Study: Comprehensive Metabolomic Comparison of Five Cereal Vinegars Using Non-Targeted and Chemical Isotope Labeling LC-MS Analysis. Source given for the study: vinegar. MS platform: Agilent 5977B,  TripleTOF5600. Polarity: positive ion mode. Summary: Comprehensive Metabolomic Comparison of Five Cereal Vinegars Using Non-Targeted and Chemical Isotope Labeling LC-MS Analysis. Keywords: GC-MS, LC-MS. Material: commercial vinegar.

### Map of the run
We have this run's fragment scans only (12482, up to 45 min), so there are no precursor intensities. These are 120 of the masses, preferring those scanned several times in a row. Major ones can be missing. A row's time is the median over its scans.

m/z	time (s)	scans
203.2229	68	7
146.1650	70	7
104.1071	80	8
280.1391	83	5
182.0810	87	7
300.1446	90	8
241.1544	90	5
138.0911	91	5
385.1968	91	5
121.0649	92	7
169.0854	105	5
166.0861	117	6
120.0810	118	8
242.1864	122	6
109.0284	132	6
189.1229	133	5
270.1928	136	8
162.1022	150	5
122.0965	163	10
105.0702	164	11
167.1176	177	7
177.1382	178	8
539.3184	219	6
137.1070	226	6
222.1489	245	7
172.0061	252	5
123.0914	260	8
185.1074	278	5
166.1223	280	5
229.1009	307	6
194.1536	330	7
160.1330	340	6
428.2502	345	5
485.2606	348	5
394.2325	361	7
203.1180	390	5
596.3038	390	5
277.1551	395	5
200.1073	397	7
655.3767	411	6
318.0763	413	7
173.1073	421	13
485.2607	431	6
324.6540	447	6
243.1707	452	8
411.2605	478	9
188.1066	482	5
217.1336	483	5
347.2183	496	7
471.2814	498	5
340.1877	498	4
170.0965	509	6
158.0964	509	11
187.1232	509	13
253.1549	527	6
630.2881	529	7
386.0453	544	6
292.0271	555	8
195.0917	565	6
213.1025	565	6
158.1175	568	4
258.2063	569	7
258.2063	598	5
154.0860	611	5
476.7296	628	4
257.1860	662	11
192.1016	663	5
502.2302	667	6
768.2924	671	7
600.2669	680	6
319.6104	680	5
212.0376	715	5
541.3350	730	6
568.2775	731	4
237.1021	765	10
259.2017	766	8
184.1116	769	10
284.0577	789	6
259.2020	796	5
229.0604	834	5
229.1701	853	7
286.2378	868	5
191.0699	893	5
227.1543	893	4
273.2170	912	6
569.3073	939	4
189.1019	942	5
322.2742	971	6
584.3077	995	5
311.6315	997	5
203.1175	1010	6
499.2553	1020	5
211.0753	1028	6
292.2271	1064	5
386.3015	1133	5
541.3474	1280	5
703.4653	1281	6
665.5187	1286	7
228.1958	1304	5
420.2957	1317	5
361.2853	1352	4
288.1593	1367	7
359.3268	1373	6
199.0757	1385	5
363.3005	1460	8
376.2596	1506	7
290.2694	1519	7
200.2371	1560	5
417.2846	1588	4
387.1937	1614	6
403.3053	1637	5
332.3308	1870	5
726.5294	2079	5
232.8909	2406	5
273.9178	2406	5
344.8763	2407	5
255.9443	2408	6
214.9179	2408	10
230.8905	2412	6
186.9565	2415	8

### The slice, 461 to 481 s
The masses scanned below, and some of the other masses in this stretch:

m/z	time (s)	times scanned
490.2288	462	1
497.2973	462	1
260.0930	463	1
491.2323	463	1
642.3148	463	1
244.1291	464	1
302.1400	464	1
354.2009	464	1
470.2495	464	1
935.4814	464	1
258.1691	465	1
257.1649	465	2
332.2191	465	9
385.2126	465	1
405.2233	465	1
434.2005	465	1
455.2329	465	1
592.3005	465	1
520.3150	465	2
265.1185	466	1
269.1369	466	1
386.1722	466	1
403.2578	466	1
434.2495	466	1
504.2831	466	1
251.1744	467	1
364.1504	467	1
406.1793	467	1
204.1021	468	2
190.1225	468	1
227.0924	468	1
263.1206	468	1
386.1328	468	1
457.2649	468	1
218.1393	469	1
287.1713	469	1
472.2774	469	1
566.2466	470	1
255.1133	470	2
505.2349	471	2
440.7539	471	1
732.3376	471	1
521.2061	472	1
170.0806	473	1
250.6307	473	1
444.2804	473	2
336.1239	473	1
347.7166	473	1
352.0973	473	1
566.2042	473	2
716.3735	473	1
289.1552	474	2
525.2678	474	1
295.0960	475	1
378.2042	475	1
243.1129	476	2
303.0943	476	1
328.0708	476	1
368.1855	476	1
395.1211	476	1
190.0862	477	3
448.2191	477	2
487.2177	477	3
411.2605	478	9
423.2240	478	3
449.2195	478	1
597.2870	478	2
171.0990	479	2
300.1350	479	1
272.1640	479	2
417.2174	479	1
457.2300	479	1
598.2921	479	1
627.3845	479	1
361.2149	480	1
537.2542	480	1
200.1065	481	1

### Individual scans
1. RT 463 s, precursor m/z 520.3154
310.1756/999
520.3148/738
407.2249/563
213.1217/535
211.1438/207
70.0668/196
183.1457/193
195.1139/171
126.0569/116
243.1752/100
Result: Likely formula C26H41N5O6 ([M+H]+, ion C26H42N5O6+).
Fragment ions:
- 195.1139 C10H15N2O2+
- 211.1438 C11H19N2O2+
- 213.1217 C8H15N5O2+•
- 243.1752 C17H23O+
- 310.1756 C15H24N3O4+
- 520.3148 C26H42N5O6+ (precursor)
Structure candidates for C26H41N5O6 [M+H]+, most likely first:
- 0.12 CCC(C)C(N)C(=O)N1CCCC1C(=O)N1CCCC1C(=O)N1CCCC1C(=O)N1CCCC1C(=O)O (in silico)
- 0.08 CC(C)CC(N)C(=O)N1CCCC1C(=O)N1CCCC1C(=O)N1CCCC1C(=O)N1CCCC1C(=O)O (in silico)
- 0.80 other

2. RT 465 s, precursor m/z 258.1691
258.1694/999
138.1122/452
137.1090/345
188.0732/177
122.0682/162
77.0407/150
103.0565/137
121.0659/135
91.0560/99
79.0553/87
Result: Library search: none. No formula scored well. Fragments with one fitting formula: 79.0553 C6H7+.

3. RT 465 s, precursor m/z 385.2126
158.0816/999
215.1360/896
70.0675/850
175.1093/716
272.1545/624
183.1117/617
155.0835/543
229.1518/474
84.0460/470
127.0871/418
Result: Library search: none. No formula scored well.

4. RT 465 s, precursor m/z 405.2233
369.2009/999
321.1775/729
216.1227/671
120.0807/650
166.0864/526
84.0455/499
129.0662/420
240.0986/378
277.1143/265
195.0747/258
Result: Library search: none. Ranked ion formulas (unconfirmed): C18H33N2O8+ 0.63. Top candidate: [M+H]+ of C18H32N2O8. Assuming C18H33N2O8+: peaks explained: 369.2009 C18H29N2O6+, 216.1227 C10H18NO4+, 166.0864 C9H12NO2+, 129.0662 C5H9N2O2+, 120.0807 C8H10N+, 84.0455 C4H6NO+.

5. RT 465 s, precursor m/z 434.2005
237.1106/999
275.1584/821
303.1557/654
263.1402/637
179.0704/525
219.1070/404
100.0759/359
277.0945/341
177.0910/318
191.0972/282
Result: Ion formula probably C19H32NO10+. A better scan would help confirm this.

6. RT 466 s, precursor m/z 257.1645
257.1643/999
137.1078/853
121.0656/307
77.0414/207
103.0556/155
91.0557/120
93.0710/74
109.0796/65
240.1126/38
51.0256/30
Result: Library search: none. Ranked ion formulas (unconfirmed): C16H21N2O+ 0.66. Top candidate: [M+H]+ of C16H20N2O. Assuming C16H21N2O+: fragment formulas: 137.1078 C8H13N2+, 121.0656 C8H9O+, 103.0556 C8H7+, 93.0710 C7H9+.

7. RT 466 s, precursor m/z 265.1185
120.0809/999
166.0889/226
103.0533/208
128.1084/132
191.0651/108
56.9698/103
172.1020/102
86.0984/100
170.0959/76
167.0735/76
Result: Ion formula probably C13H17N2O4+.
Fragment ions:
- 120.0809 C8H10N+
- 128.1084 C7H14NO+
- 170.0959 C12H12N+
Structure candidates for C13H16N2O4 [M+H]+, most likely first:
- 0.17 2-[(2-acetamidoacetyl)amino]-3-phenylpropanoic acid, CC(=O)NCC(=O)NC(Cc1ccccc1)C(=O)O
- 0.03 2-[(4-amino-4-oxobutanoyl)amino]-3-phenylpropanoic acid, NC(=O)CCC(=O)NC(Cc1ccccc1)C(=O)O (in silico)
- 0.80 other

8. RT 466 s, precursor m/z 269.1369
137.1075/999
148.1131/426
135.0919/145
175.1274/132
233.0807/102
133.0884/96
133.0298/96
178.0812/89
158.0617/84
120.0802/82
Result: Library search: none. No formula scored well. Fragments with one fitting formula: 148.1131 C10H14N+, 137.1075 C8H13N2+, 135.0919 C8H11N2+.

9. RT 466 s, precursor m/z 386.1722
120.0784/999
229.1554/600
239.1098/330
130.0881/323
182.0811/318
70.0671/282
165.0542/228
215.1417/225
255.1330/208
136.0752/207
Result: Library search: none. No formula scored well.

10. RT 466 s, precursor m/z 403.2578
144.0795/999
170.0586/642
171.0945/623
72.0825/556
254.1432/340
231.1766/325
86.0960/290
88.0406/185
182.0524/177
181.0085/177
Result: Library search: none. No formula scored well. Fragments with one fitting formula: 88.0406 C3H6NO2+, 86.0960 C5H12N+.

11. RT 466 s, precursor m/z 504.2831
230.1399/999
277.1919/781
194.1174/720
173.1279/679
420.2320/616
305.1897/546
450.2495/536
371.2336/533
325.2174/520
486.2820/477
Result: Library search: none. No formula scored well.

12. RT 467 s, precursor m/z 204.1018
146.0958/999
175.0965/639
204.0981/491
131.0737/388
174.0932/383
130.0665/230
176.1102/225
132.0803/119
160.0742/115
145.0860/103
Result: The ion is C12H14NO2+.
Fragment ions:
- 130.0665 C9H8N+
- 131.0737 C9H9N+•
- 132.0803 C9H10N+
- 146.0958 C10H12N+

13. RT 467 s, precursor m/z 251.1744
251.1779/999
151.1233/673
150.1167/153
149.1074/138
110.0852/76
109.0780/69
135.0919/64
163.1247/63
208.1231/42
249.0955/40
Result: The ion is C14H23N2O2+.
Fragment ions:
- 135.0919 C8H11N2+
- 149.1074 C9H13N2+
- 150.1167 C9H14N2+•
- 151.1233 C9H15N2+
- 251.1779 C14H23N2O2+ (precursor)

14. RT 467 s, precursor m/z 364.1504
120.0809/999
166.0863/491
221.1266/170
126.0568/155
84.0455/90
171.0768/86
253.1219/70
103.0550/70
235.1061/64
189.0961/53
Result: The ion is C17H22N3O6+.
Fragment ions:
- 84.0455 C4H6NO+
- 103.0550 C8H7+
- 120.0809 C8H10N+
- 166.0863 C9H12NO2+
- 171.0768 C7H11N2O3+

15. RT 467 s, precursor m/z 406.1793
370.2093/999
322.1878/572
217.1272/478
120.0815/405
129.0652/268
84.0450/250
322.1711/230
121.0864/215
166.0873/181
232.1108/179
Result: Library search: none. No formula scored well. Fragments with one fitting formula: 121.0864 C5H13O3+, 120.0815 C8H10N+, 84.0450 C4H6NO+.

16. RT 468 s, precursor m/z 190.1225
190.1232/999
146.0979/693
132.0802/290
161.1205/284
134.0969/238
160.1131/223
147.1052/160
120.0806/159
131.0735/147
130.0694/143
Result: Likely formula C12H15NO ([M+H]+, ion C12H16NO+).
Fragment ions:
- 120.0806 C8H10N+
- 131.0735 C9H9N+•
- 132.0802 C9H10N+
- 134.0969 C9H12N+
- 146.0979 C10H12N+
- 147.1052 C10H13N+•
- 160.1131 C11H14N+
- 161.1205 C11H15N+•
- 190.1232 C12H16NO+ (precursor)

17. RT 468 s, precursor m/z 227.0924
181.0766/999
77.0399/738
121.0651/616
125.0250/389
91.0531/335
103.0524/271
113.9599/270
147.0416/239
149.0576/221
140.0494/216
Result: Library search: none. Ranked ion formulas (unconfirmed): C12H11N4O+ 0.30. Fragments with one fitting formula: 77.0399 C6H5+.

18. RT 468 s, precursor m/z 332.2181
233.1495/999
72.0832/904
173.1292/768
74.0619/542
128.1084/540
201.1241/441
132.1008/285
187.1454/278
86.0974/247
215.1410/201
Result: Likely formula C15H29N3O5 ([M+H]+, ion C15H30N3O5+). Likely class: Polypeptides.
Fragment ions:
- 86.0974 C5H12N+
- 128.1084 C7H14NO+
- 173.1292 C8H17N2O2+
- 187.1454 C9H19N2O2+
- 201.1241 C9H17N2O3+
- 215.1410 C10H19N2O3+
- 233.1495 C10H21N2O4+
Structure candidates for C15H29N3O5 [M+H]+, most likely first:
- 0.16 Val-Thr-Leu, CC(C)CC(NC(=O)C(NC(=O)C(N)C(C)C)C(C)O)C(=O)O
- 0.06 Val-Thr-Ile, CCC(C)C(NC(=O)C(NC(=O)C(N)C(C)C)C(C)O)C(=O)O
- 0.78 other

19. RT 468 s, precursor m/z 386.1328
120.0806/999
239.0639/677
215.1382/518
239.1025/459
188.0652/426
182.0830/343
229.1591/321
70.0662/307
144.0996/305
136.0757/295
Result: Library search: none. No formula scored well. Fragments with one fitting formula: 120.0806 C8H10N+, 70.0662 C4H8N+.

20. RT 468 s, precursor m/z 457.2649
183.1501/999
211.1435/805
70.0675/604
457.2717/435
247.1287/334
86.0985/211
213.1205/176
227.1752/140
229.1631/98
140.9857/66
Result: Likely formula C21H36N4O7 ([M+H]+, ion C21H37N4O7+).
Fragment ions:
- 183.1501 C10H19N2O+
- 211.1435 C11H19N2O2+
- 213.1205 C5H17N4O5+
- 227.1752 C12H23N2O2+
- 247.1287 C10H19N2O5+
- 457.2717 C21H37N4O7+ (precursor)

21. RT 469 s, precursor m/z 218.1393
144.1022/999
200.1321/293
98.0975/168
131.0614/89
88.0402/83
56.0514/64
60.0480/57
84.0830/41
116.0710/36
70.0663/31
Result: The ion is C10H20NO4+.
Fragment ions:
- 88.0402 C3H6NO2+
- 98.0975 C6H12N+
- 144.1022 C7H14NO2+

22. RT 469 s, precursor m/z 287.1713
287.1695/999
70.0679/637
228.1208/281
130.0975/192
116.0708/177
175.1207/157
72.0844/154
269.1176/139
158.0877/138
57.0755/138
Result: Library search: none. No formula scored well. Fragments with one fitting formula: 116.0708 C5H10NO2+.

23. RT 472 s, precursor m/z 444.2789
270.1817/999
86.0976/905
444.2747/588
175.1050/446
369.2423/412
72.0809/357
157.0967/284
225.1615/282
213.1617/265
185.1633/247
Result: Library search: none. No formula scored well. Fragments with one fitting formula: 86.0976 C5H12N+, 72.0809 C4H10N+.

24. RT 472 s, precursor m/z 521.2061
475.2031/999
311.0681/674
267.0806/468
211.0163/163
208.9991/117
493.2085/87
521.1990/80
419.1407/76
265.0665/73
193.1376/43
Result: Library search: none. Ranked ion formulas (unconfirmed): C24H33N4O7S+ 0.21. Losses from the precursor: CH2O2 to 475.2031.

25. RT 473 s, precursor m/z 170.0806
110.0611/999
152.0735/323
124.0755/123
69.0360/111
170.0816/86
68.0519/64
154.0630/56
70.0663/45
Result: Ion formula probably C8H12NO3+.
Fragment ions:
- 70.0663 C4H8N+
- 110.0611 C6H8NO+
- 124.0755 C7H10NO+
- 170.0816 C8H12NO3+ (precursor)
Structure candidates for C8H11NO3 [M+H]+, most likely first:
- 0.29 3-(4,5-dimethyl-1,3-oxazol-2-yl)propanoic acid, Cc1nc(CCC(=O)O)oc1C
- 0.71 other

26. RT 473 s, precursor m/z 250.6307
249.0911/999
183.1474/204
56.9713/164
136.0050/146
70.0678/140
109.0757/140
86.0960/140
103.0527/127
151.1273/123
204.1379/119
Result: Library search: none. No formula scored well.

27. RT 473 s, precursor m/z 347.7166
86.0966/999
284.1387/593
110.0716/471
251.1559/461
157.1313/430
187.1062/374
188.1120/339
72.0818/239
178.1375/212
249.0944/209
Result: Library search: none. No formula scored well. Fragments with one fitting formula: 86.0966 C5H12N+, 72.0818 C4H10N+.

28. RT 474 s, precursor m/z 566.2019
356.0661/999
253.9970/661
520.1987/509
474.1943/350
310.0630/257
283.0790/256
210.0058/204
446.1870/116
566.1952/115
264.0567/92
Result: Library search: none. Ranked ion formulas (unconfirmed): C22H36N3O12S+ 0.11. Losses from the precursor: CH2O2 to 520.1987.

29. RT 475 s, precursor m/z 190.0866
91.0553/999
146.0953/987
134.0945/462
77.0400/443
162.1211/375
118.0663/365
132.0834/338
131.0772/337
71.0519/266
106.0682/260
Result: Likely formula C11H11NO2 ([M+H]+, ion C11H12NO2+).

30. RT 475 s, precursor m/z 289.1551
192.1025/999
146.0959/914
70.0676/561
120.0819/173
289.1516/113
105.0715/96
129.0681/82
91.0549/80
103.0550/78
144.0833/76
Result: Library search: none. No formula scored well. Fragments with one fitting formula: 120.0819 C8H10N+, 103.0550 C8H7+, 91.0549 C7H7+.

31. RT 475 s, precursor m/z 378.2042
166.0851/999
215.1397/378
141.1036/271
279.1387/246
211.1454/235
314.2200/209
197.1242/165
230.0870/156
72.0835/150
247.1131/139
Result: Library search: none. No formula scored well. Fragments with one fitting formula: 141.1036 C7H13N2O+.

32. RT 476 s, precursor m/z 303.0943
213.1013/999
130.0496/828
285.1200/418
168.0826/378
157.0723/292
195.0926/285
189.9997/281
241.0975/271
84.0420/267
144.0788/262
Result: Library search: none. No formula scored well.

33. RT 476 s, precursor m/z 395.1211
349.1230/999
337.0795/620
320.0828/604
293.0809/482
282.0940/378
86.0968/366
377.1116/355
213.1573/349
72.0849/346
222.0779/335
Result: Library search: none. No formula scored well. Losses from the precursor: H2O to 377.1116. Fragments with one fitting formula: 86.0968 C5H12N+.

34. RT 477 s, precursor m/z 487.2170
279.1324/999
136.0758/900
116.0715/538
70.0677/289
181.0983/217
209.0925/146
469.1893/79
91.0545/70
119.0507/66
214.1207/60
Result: Likely formula C24H30N4O7 ([M+H]+, ion C24H31N4O7+).
Fragment ions:
- 91.0545 C7H7+
- 116.0715 C5H10NO2+
- 136.0758 C8H10NO+
- 181.0983 C9H13N2O2+
- 209.0925 C10H13N2O3+
Structure candidates for C24H30N4O7 [M+H]+, most likely first:
- 0.14 O=C1CCC(C(=O)N2CCCC2C(=O)NC(Cc2ccc(O)cc2)C(=O)N2CCCC2C(=O)O)N1 (in silico)
- 0.86 other

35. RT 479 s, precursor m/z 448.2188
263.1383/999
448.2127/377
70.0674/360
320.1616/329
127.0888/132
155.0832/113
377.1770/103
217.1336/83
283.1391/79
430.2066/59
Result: Likely formula C21H29N5O6 ([M+H]+, ion C21H30N5O6+).
Fragment ions:
- 217.1336 C13H17N2O+
- 283.1391 C12H19N4O4+
- 320.1616 C16H22N3O4+
- 430.2066 C21H28N5O5+
Structure candidates for C21H29N5O6 [M+H]+, most likely first:
- 0.16 CC(N)C(=O)NCC(=O)NCC(=O)N1CCCC1C(=O)NC(Cc1ccccc1)C(=O)O (in silico)
- 0.84 other

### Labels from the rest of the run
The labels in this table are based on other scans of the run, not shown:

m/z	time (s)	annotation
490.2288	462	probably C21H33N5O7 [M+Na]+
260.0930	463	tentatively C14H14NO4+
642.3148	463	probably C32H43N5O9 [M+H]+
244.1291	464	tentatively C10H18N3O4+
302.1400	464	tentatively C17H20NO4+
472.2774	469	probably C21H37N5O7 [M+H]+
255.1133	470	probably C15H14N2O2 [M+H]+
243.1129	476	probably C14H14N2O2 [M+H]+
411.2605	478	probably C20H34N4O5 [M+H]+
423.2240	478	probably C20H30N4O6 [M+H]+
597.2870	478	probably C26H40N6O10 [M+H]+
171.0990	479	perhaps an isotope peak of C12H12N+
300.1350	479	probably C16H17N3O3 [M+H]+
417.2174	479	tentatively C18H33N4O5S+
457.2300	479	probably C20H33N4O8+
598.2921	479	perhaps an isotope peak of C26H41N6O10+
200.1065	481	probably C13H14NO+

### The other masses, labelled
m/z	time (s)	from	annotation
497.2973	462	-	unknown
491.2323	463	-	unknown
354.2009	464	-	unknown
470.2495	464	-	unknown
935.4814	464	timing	probably [2M+H]+ of the molecule that gives 490.2288 (C21H33N5O7)
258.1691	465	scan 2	unknown
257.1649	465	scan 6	unknown
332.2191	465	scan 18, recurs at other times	probably C15H29N3O5 [M+H]+ (perhaps background, or a peak's tail)
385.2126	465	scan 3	unknown
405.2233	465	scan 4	unknown
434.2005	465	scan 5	tentatively C19H32NO10+
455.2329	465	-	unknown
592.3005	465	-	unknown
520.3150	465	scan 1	probably C26H41N5O6 [M+H]+
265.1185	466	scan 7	tentatively C13H17N2O4+
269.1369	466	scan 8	unknown
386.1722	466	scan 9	unknown
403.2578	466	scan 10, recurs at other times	unknown (perhaps background, or a peak's tail)
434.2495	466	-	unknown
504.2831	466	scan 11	unknown
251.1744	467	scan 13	C14H23N2O2+
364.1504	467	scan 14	C17H22N3O6+
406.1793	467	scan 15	unknown
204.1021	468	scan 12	C12H14NO2+
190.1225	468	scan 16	probably C12H15NO [M+H]+
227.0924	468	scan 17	unknown
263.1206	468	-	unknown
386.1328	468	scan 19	unknown
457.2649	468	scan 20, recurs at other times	probably C21H36N4O7 [M+H]+ (perhaps background, or a peak's tail)
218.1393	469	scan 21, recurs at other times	C10H20NO4+ (perhaps background, or a peak's tail)
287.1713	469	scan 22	unknown
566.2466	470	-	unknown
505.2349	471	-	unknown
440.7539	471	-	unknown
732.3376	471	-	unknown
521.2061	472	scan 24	unknown
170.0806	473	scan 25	tentatively C8H12NO3+
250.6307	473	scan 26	unknown
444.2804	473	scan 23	unknown
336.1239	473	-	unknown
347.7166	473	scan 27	unknown
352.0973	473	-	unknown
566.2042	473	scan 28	unknown
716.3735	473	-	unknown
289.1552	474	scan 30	unknown
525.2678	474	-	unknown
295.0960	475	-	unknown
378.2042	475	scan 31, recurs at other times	unknown (perhaps background, or a peak's tail)
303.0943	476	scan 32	unknown
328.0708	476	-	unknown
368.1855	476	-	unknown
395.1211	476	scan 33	unknown
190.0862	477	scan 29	probably C11H11NO2 [M+H]+
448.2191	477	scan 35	probably C21H29N5O6 [M+H]+
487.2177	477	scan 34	probably C24H30N4O7 [M+H]+
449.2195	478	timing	probably [M+K]+ of the molecule that gives 411.2605 (C20H34N4O5)
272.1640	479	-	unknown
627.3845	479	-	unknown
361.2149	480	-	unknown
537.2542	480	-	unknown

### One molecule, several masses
- At 462 s, 2 masses probably come from one molecule, C21H33N5O7: 490.2288 [M+Na]+ and 935.4814 [2M+H]+.
- At 478 s, 2 masses probably come from one molecule, C20H34N4O5: 411.2605 [M+H]+ and 449.2195 [M+K]+.